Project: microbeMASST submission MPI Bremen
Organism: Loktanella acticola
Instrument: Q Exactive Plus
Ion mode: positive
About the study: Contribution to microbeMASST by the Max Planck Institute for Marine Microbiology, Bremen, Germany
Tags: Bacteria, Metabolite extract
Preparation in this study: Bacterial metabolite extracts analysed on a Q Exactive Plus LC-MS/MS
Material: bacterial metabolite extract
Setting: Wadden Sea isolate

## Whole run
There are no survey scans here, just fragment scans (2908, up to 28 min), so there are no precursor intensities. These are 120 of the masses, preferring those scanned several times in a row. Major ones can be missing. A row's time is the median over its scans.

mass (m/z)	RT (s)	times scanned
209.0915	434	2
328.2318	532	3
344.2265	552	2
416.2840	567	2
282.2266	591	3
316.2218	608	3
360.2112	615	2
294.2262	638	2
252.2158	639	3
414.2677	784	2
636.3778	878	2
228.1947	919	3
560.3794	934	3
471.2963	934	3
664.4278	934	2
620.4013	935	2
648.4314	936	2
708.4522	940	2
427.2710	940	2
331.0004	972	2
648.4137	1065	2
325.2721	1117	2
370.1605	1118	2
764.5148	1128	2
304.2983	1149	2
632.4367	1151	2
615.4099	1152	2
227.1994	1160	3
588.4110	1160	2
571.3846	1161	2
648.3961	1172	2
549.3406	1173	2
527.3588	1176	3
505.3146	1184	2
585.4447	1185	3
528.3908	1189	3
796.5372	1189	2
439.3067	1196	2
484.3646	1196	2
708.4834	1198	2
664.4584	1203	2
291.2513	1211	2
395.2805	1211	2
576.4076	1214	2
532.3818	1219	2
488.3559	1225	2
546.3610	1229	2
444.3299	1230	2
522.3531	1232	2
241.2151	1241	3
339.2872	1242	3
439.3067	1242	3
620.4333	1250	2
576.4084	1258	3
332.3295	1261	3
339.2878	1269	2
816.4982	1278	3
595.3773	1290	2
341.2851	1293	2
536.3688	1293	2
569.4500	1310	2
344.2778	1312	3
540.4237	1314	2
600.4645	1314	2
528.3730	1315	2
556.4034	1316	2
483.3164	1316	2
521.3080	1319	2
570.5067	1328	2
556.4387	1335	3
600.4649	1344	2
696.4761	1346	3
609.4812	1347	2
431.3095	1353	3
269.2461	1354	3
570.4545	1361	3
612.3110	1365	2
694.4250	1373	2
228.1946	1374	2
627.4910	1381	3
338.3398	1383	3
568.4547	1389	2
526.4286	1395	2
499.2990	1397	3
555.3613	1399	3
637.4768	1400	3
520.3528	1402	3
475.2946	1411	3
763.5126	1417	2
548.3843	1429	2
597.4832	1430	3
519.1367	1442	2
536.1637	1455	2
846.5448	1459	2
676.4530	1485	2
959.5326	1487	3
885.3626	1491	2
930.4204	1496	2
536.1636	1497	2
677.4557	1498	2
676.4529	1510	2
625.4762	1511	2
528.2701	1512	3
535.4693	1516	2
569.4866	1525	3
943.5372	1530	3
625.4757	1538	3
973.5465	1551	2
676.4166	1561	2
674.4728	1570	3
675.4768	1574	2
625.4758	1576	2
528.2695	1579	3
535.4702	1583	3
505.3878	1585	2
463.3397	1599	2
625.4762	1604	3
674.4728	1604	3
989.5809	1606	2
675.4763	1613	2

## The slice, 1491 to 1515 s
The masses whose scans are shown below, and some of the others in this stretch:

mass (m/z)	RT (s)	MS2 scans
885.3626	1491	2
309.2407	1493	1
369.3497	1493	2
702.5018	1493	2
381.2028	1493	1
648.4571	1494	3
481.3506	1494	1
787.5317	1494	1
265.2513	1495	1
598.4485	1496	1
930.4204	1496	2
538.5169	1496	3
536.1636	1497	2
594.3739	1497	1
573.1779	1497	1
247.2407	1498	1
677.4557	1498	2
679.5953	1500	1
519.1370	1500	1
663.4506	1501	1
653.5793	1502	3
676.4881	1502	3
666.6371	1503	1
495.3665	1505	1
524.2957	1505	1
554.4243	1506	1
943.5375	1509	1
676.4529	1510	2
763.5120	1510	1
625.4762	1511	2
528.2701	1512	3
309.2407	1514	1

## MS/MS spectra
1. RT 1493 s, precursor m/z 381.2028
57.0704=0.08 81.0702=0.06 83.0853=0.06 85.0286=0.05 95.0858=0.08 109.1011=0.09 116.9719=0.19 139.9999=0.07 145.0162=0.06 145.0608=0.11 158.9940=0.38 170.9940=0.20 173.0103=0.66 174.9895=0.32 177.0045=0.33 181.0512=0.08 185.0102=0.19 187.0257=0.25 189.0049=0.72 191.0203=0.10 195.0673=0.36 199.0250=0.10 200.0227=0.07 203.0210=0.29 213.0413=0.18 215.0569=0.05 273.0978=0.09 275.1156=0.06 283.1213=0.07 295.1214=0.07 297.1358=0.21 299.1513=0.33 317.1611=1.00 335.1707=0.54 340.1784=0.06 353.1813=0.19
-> Fragments with one fitting formula: 145.0608 C5H9N2O3+, 109.1011 C8H13+, 95.0858 C7H11+, 85.0286 C4H5O2+, 83.0853 C6H11+, 81.0702 C6H9+, 57.0704 C4H9+. Formula: undetermined. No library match.

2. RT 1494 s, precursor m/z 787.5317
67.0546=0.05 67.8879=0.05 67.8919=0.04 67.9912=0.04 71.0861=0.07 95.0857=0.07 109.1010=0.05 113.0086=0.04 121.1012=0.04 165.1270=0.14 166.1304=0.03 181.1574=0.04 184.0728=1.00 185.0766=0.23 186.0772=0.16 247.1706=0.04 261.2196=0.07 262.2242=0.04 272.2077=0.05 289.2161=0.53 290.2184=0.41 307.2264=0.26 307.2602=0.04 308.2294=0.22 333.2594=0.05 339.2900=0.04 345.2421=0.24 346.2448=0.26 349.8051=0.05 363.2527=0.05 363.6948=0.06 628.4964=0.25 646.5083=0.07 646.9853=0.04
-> Fragments with one fitting formula: 165.1270 C11H17O+, 95.0857 C7H11+, 67.0546 C5H7+. Formula: undetermined. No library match.

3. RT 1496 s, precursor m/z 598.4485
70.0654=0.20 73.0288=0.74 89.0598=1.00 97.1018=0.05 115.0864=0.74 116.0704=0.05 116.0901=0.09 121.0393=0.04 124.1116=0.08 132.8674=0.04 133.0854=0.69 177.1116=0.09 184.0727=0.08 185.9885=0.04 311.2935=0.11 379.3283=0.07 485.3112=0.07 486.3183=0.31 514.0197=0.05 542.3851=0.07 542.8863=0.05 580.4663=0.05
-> Fragments with one fitting formula: 133.0854 C6H13O3+, 124.1116 C8H14N+, 115.0864 C5H11N2O+, 89.0598 C4H9O2+, 73.0288 C3H5O2+, 70.0654 C4H8N+. Formula: undetermined. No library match.

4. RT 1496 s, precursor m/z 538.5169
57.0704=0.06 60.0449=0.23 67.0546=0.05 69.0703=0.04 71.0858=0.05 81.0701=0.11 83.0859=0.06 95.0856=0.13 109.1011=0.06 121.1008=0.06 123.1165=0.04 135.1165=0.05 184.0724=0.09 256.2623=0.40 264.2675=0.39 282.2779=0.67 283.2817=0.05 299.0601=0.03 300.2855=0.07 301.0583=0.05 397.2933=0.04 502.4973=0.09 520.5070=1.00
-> Cer 18:1;O2/16:0, C34H67NO3, [M+H]+; ceramide by its class-specific fragments.
Fragment ions:
57.0704: C4H9+
60.0449: C2H6NO+
67.0546: C5H7+
71.0858: C5H11+
81.0701: C6H9+
83.0859: C6H11+
95.0856: C7H11+
109.1011: C8H13+
121.1008: C9H13+
135.1165: C10H15+
256.2623: C16H34NO+
264.2675: C18H34N+
282.2779: C18H36NO+
502.4973: C34H64NO+ (loss of 2 H2O)
520.5070: C34H66NO2+ (loss of H2O)

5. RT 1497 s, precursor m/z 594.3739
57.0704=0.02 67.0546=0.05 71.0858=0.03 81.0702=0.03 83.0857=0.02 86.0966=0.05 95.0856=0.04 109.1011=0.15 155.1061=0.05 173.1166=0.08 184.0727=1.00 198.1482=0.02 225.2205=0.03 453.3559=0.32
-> Composition C29H57NO9P+; not identified further.
Fragment ions:
67.0546: C5H7+
86.0966: C5H12N+
95.0856: C7H11+
109.1011: C8H13+
155.1061: C9H15O2+
173.1166: C9H17O3+
184.0727: C5H15NO4P+
453.3559: C27H49O5+

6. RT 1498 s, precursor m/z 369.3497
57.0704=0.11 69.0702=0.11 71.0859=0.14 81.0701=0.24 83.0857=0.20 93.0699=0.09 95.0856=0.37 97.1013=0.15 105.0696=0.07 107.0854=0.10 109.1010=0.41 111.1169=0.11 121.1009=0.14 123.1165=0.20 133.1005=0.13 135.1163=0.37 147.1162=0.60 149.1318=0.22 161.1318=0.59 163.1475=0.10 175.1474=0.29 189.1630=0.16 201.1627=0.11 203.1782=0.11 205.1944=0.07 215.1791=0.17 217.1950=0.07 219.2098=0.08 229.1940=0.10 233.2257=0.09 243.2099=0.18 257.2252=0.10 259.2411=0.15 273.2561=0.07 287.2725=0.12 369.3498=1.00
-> Composition C27H45+; not identified further. Likely class: Steroids and steroid derivatives.
Fragment ions:
57.0704: C4H9+
69.0702: C5H9+
71.0859: C5H11+
81.0701: C6H9+
83.0857: C6H11+
93.0699: C7H9+
95.0856: C7H11+
97.1013: C7H13+
105.0696: C8H9+
107.0854: C8H11+
109.1010: C8H13+
111.1169: C8H15+
121.1009: C9H13+
123.1165: C9H15+
133.1005: C10H13+
135.1163: C10H15+
147.1162: C11H15+
149.1318: C11H17+
161.1318: C12H17+
163.1475: C12H19+
175.1474: C13H19+
189.1630: C14H21+
201.1627: C15H21+
203.1782: C15H23+
205.1944: C15H25+
215.1791: C16H23+
217.1950: C16H25+
219.2098: C16H27+
229.1940: C17H25+
233.2257: C17H29+
243.2099: C18H27+
257.2252: C19H29+
259.2411: C19H31+
287.2725: C21H35+ (loss of C6H10)
369.3498: C27H45+ precursor

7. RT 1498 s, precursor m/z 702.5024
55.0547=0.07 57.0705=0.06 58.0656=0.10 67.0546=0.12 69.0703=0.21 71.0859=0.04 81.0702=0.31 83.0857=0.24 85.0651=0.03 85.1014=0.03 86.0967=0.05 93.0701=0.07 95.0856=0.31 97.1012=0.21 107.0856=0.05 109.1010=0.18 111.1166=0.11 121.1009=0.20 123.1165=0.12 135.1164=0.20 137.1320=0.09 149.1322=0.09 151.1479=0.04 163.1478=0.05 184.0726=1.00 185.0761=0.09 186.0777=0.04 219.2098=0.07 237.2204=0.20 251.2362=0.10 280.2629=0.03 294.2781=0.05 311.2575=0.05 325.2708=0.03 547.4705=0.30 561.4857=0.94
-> Composition C38H73NO8P+; not identified further.
Fragment ions:
55.0547: C4H7+
57.0705: C4H9+
58.0656: C3H8N+
67.0546: C5H7+
69.0703: C5H9+
81.0702: C6H9+
83.0857: C6H11+
86.0967: C5H12N+
93.0701: C7H9+
95.0856: C7H11+
97.1012: C7H13+
107.0856: C8H11+
109.1010: C8H13+
111.1166: C8H15+
121.1009: C9H13+
123.1165: C9H15+
135.1164: C10H15+
137.1320: C10H17+
149.1322: C11H17+
151.1479: C11H19+
163.1478: C12H19+
184.0726: C5H15NO4P+
219.2098: C16H27+
237.2204: C16H29O+
251.2362: C17H31O+
294.2781: C19H36NO+
311.2575: C19H35O3+
547.4705: C35H63O4+
561.4857: C36H65O4+

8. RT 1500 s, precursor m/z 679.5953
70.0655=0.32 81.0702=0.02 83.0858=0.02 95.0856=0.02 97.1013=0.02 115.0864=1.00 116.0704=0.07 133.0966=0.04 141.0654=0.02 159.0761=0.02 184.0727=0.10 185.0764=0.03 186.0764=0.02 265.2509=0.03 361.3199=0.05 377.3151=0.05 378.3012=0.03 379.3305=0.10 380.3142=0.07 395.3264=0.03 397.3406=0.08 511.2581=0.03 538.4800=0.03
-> Likely formula C41H78N2O5 ([M+H]+, ion C41H79N2O5+). Likely class: Carboxylic acids and derivatives.
Fragment ions:
70.0655: C4H8N+
115.0864: C5H11N2O+
116.0704: C5H10NO2+
361.3199: C23H41N2O+
377.3151: C23H41N2O2+
379.3305: C23H43N2O2+
380.3142: C23H42NO3+
397.3406: C23H45N2O3+
Chance of each structure for C41H78N2O5 [M+H]+:
CCCCCCCCC=CCCCCCCCC(=O)OC(CCCCCCCCCCCCCCC)CC(=O)NC(CCCN)C(=O)O (in silico): 13%
CCCCCCCCC=CCCCCCCCC(=O)OC(CCCCCCCCC)CCCCCCCC(=O)NC(CCCN)C(=O)O: 6%
CCCCCCCCC=CCCCCCCCC(=O)OC(CCCCCC)CCCCCCCCCCC(=O)NC(CCCN)C(=O)O (in silico): 3%
none of these: 78%

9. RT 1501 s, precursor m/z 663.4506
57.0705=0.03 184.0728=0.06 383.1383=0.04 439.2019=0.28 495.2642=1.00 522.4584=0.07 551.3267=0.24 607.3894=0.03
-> Neutral formula C42H63O4P ([M+H]+); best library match Tris(2,4-di-tert-butylphenyl)phosphate, SMILES CC(C)(C)c1ccc(OP(=O)(Oc2ccc(C(C)(C)C)cc2C(C)(C)C)Oc2ccc(C(C)(C)C)cc2C(C)(C)C)c(C(C)(C)C)c1. Isomers are not excluded.
Fragment ions:
439.2019: C26H32O4P+
495.2642: C30H40O4P+
551.3267: C34H48O4P+
607.3894: C38H56O4P+ (loss of C4H8)

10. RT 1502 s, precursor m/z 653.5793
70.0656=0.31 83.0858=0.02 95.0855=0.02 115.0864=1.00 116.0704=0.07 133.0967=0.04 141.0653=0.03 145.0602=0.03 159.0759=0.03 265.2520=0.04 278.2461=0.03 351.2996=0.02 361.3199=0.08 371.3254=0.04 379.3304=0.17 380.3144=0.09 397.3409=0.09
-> Likely formula C39H76N2O5 ([M+H]+, ion C39H77N2O5+). Likely class: Carboxylic acids and derivatives.
Fragment ions:
70.0656: C4H8N+
115.0864: C5H11N2O+
116.0704: C5H10NO2+
379.3304: C23H43N2O2+
380.3144: C23H42NO3+
397.3409: C23H45N2O3+
Chance of each structure for C39H76N2O5 [M+H]+:
CCCCCCCCCCCCCCCC(=O)OC(CCCCCCCCCCCCCCC)CC(=O)NC(CCCN)C(=O)O: 45%
none of these: 55%

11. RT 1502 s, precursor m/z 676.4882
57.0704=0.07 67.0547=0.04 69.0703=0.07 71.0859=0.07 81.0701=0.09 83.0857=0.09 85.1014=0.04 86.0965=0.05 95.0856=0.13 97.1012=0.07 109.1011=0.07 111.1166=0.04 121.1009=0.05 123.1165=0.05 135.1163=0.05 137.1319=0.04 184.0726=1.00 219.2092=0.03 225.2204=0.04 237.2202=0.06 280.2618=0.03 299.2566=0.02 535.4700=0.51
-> Composition C36H71NO8P+; not identified further. Likely class: Glycerophospholipids.
Fragment ions:
57.0704: C4H9+
67.0547: C5H7+
69.0703: C5H9+
71.0859: C5H11+
81.0701: C6H9+
83.0857: C6H11+
86.0965: C5H12N+
95.0856: C7H11+
97.1012: C7H13+
109.1011: C8H13+
121.1009: C9H13+
123.1165: C9H15+
135.1163: C10H15+
184.0726: C5H15NO4P+
225.2204: C15H29O+
237.2202: C16H29O+
535.4700: C34H63O4+

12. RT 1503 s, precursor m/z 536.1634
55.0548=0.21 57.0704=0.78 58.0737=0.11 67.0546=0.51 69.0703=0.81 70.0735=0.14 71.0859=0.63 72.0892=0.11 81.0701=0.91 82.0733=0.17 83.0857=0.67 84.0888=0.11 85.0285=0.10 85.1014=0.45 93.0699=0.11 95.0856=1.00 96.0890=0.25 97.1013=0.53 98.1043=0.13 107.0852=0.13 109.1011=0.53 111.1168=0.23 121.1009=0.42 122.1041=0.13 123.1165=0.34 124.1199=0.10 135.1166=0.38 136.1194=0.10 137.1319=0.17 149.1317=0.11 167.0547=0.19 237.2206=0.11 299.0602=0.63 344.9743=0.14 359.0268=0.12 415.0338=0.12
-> Reads as siloxane background ion. A better scan would help confirm this.

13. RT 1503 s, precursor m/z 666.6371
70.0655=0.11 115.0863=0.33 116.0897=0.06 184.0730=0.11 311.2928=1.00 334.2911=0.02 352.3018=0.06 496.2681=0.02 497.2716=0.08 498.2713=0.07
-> Ion formula probably C42H84NO4+.
Fragment ions:
70.0655: C4H8N+
311.2928: C20H39O2+
Chance of each structure for C42H84NO4 [M]+:
dimethylbis[2-(octadecanoyloxy)ethyl]azanium, CCCCCCCCCCCCCCCCCC(=O)OCC[N+](C)(C)CCOC(=O)CCCCCCCCCCCCCCCCC: 20%
dimethyl-bis[2-(16-methylheptadecanoyloxy)ethyl]azanium, CC(C)CCCCCCCCCCCCCCC(=O)OCC[N+](C)(C)CCOC(=O)CCCCCCCCCCCCCCC(C)C: 3%
none of these: 77%

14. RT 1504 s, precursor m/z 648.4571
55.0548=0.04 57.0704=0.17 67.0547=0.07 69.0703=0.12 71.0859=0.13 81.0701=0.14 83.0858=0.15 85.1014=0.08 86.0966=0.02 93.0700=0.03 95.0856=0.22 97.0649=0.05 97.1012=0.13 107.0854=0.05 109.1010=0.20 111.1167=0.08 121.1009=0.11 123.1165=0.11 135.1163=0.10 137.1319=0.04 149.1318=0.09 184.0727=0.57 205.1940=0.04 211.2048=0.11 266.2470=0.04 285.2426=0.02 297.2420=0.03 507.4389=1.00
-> Composition C34H67NO8P+; not identified further.
Fragment ions:
57.0704: C4H9+
67.0547: C5H7+
69.0703: C5H9+
71.0859: C5H11+
81.0701: C6H9+
83.0858: C6H11+
85.1014: C6H13+
95.0856: C7H11+
97.0649: C6H9O+
97.1012: C7H13+
107.0854: C8H11+
109.1010: C8H13+
111.1167: C8H15+
121.1009: C9H13+
123.1165: C9H15+
135.1163: C10H15+
137.1319: C10H17+
149.1318: C11H17+
184.0727: C5H15NO4P+
205.1940: C15H25+
211.2048: C14H27O+
507.4389: C32H59O4+

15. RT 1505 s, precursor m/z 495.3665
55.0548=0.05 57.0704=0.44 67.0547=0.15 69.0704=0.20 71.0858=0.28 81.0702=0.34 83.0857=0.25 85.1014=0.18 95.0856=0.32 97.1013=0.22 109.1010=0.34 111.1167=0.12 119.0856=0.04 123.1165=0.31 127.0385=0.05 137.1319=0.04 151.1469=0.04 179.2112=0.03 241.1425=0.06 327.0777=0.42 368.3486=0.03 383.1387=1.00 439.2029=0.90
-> Fragments with one fitting formula: 127.0385 C6H7O3+, 123.1165 C9H15+, 111.1167 C8H15+, 109.1010 C8H13+, 97.1013 C7H13+, 95.0856 C7H11+, 85.1014 C6H13+, 83.0857 C6H11+, 81.0702 C6H9+, 71.0858 C5H11+, 69.0704 C5H9+, 67.0547 C5H7+, 55.0548 C4H7+. Formula: undetermined. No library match.

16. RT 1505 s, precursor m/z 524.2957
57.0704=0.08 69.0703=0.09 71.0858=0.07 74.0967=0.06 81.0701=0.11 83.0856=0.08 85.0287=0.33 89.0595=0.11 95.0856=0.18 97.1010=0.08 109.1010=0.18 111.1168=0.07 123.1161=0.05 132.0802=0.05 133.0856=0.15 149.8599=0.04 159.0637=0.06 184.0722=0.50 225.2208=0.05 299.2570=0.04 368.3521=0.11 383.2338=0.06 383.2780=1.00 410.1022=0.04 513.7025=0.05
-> Composition C24H47NO9P+; not identified further.
Fragment ions:
57.0704: C4H9+
69.0703: C5H9+
71.0858: C5H11+
74.0967: C4H12N+
81.0701: C6H9+
83.0856: C6H11+
85.0287: C4H5O2+
89.0595: C4H9O2+
95.0856: C7H11+
97.1010: C7H13+
109.1010: C8H13+
111.1168: C8H15+
123.1161: C9H15+
132.0802: C9H10N+
133.0856: C6H13O3+
184.0722: C5H15NO4P+
225.2208: C15H29O+
299.2570: C18H35O3+
368.3521: C23H46NO2+
383.2338: C21H36O4P+
383.2780: C22H39O5+

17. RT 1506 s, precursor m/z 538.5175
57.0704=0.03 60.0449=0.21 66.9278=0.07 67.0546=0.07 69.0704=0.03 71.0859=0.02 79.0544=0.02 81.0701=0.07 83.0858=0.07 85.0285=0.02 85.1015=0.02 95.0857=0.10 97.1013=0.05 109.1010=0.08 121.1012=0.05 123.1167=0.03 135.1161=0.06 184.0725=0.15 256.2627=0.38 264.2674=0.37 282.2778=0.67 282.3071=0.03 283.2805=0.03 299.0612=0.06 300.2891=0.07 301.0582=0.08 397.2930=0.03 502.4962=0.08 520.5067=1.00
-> Lipid: Cer 18:1;O2/16:0 (C34H67NO3, [M+H]+). Double-bond positions are not determined.
Fragment ions:
60.0449: C2H6NO+
67.0546: C5H7+
81.0701: C6H9+
83.0858: C6H11+
95.0857: C7H11+
97.1013: C7H13+
109.1010: C8H13+
121.1012: C9H13+
135.1161: C10H15+
256.2627: C16H34NO+
264.2674: C18H34N+
282.2778: C18H36NO+
300.2891: C18H38NO2+
502.4962: C34H64NO+ (loss of 2 H2O)
520.5067: C34H66NO2+ (loss of H2O)

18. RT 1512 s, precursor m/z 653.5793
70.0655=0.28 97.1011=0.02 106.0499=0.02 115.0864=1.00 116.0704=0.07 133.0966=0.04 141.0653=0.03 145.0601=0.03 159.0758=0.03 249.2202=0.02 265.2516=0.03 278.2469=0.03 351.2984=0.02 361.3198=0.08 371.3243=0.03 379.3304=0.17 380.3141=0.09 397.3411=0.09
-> Likely formula C39H76N2O5 ([M+H]+, ion C39H77N2O5+).
Fragment ions:
70.0655: C4H8N+
115.0864: C5H11N2O+
116.0704: C5H10NO2+
379.3304: C23H43N2O2+
380.3141: C23H42NO3+
397.3411: C23H45N2O3+
Chance of each structure for C39H76N2O5 [M+H]+:
CCCCCCCCCCCCCCCC(=O)OC(CCCCCCCCCCCCCCC)CC(=O)NC(CCCN)C(=O)O: 45%
none of these: 55%

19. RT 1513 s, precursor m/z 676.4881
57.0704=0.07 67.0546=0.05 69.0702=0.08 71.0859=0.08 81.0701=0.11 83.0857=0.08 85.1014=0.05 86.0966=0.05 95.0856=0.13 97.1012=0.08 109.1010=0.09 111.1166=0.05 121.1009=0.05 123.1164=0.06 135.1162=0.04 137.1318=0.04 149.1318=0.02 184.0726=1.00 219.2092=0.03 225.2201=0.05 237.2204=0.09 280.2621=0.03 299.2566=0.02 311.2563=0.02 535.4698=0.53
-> Composition C36H71NO8P+; not identified further.
Fragment ions:
57.0704: C4H9+
67.0546: C5H7+
69.0702: C5H9+
71.0859: C5H11+
81.0701: C6H9+
83.0857: C6H11+
85.1014: C6H13+
86.0966: C5H12N+
95.0856: C7H11+
97.1012: C7H13+
109.1010: C8H13+
111.1166: C8H15+
121.1009: C9H13+
123.1164: C9H15+
135.1162: C10H15+
184.0726: C5H15NO4P+
225.2201: C15H29O+
237.2204: C16H29O+
535.4698: C34H63O4+

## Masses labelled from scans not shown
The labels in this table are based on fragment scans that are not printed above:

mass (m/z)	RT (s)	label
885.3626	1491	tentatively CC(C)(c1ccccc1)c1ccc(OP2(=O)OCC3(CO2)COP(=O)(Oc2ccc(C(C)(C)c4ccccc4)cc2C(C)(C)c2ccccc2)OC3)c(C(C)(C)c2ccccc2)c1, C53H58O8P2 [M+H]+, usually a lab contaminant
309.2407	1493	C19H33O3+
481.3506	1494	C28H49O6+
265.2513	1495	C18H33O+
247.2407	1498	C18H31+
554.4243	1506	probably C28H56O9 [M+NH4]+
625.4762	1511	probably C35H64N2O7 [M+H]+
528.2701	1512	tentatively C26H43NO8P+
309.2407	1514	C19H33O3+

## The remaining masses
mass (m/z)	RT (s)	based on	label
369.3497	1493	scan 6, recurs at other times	C27H45+ (perhaps background, or a peak's tail)
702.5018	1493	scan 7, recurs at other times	C38H73NO8P+ (perhaps background, or a peak's tail)
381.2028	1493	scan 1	unlabelled
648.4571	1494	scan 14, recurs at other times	C34H67NO8P+ (perhaps background, or a peak's tail)
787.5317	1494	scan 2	unlabelled
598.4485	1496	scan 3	unlabelled
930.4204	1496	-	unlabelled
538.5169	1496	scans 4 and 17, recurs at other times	Cer 18:1;O2/16:0, C34H67NO3 [M+H]+ (perhaps background, or a peak's tail)
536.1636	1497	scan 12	probably a siloxane background ion
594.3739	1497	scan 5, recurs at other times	C29H57NO9P+ (perhaps background, or a peak's tail)
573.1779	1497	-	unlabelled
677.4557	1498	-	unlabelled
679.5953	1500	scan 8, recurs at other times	probably C41H78N2O5 [M+H]+ (perhaps background, or a peak's tail)
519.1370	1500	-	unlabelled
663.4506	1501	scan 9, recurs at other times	putatively Tris(2,4-di-tert-butylphenyl)phosphate, C42H63O4P [M+H]+, usually a lab contaminant (perhaps background, or a peak's tail)
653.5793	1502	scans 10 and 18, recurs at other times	probably C39H76N2O5 [M+H]+ (perhaps background, or a peak's tail)
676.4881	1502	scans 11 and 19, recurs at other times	C36H71NO8P+ (perhaps background, or a peak's tail)
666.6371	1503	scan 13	tentatively C42H84NO4+
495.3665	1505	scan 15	unlabelled
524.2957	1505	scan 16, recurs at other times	C24H47NO9P+ (perhaps background, or a peak's tail)
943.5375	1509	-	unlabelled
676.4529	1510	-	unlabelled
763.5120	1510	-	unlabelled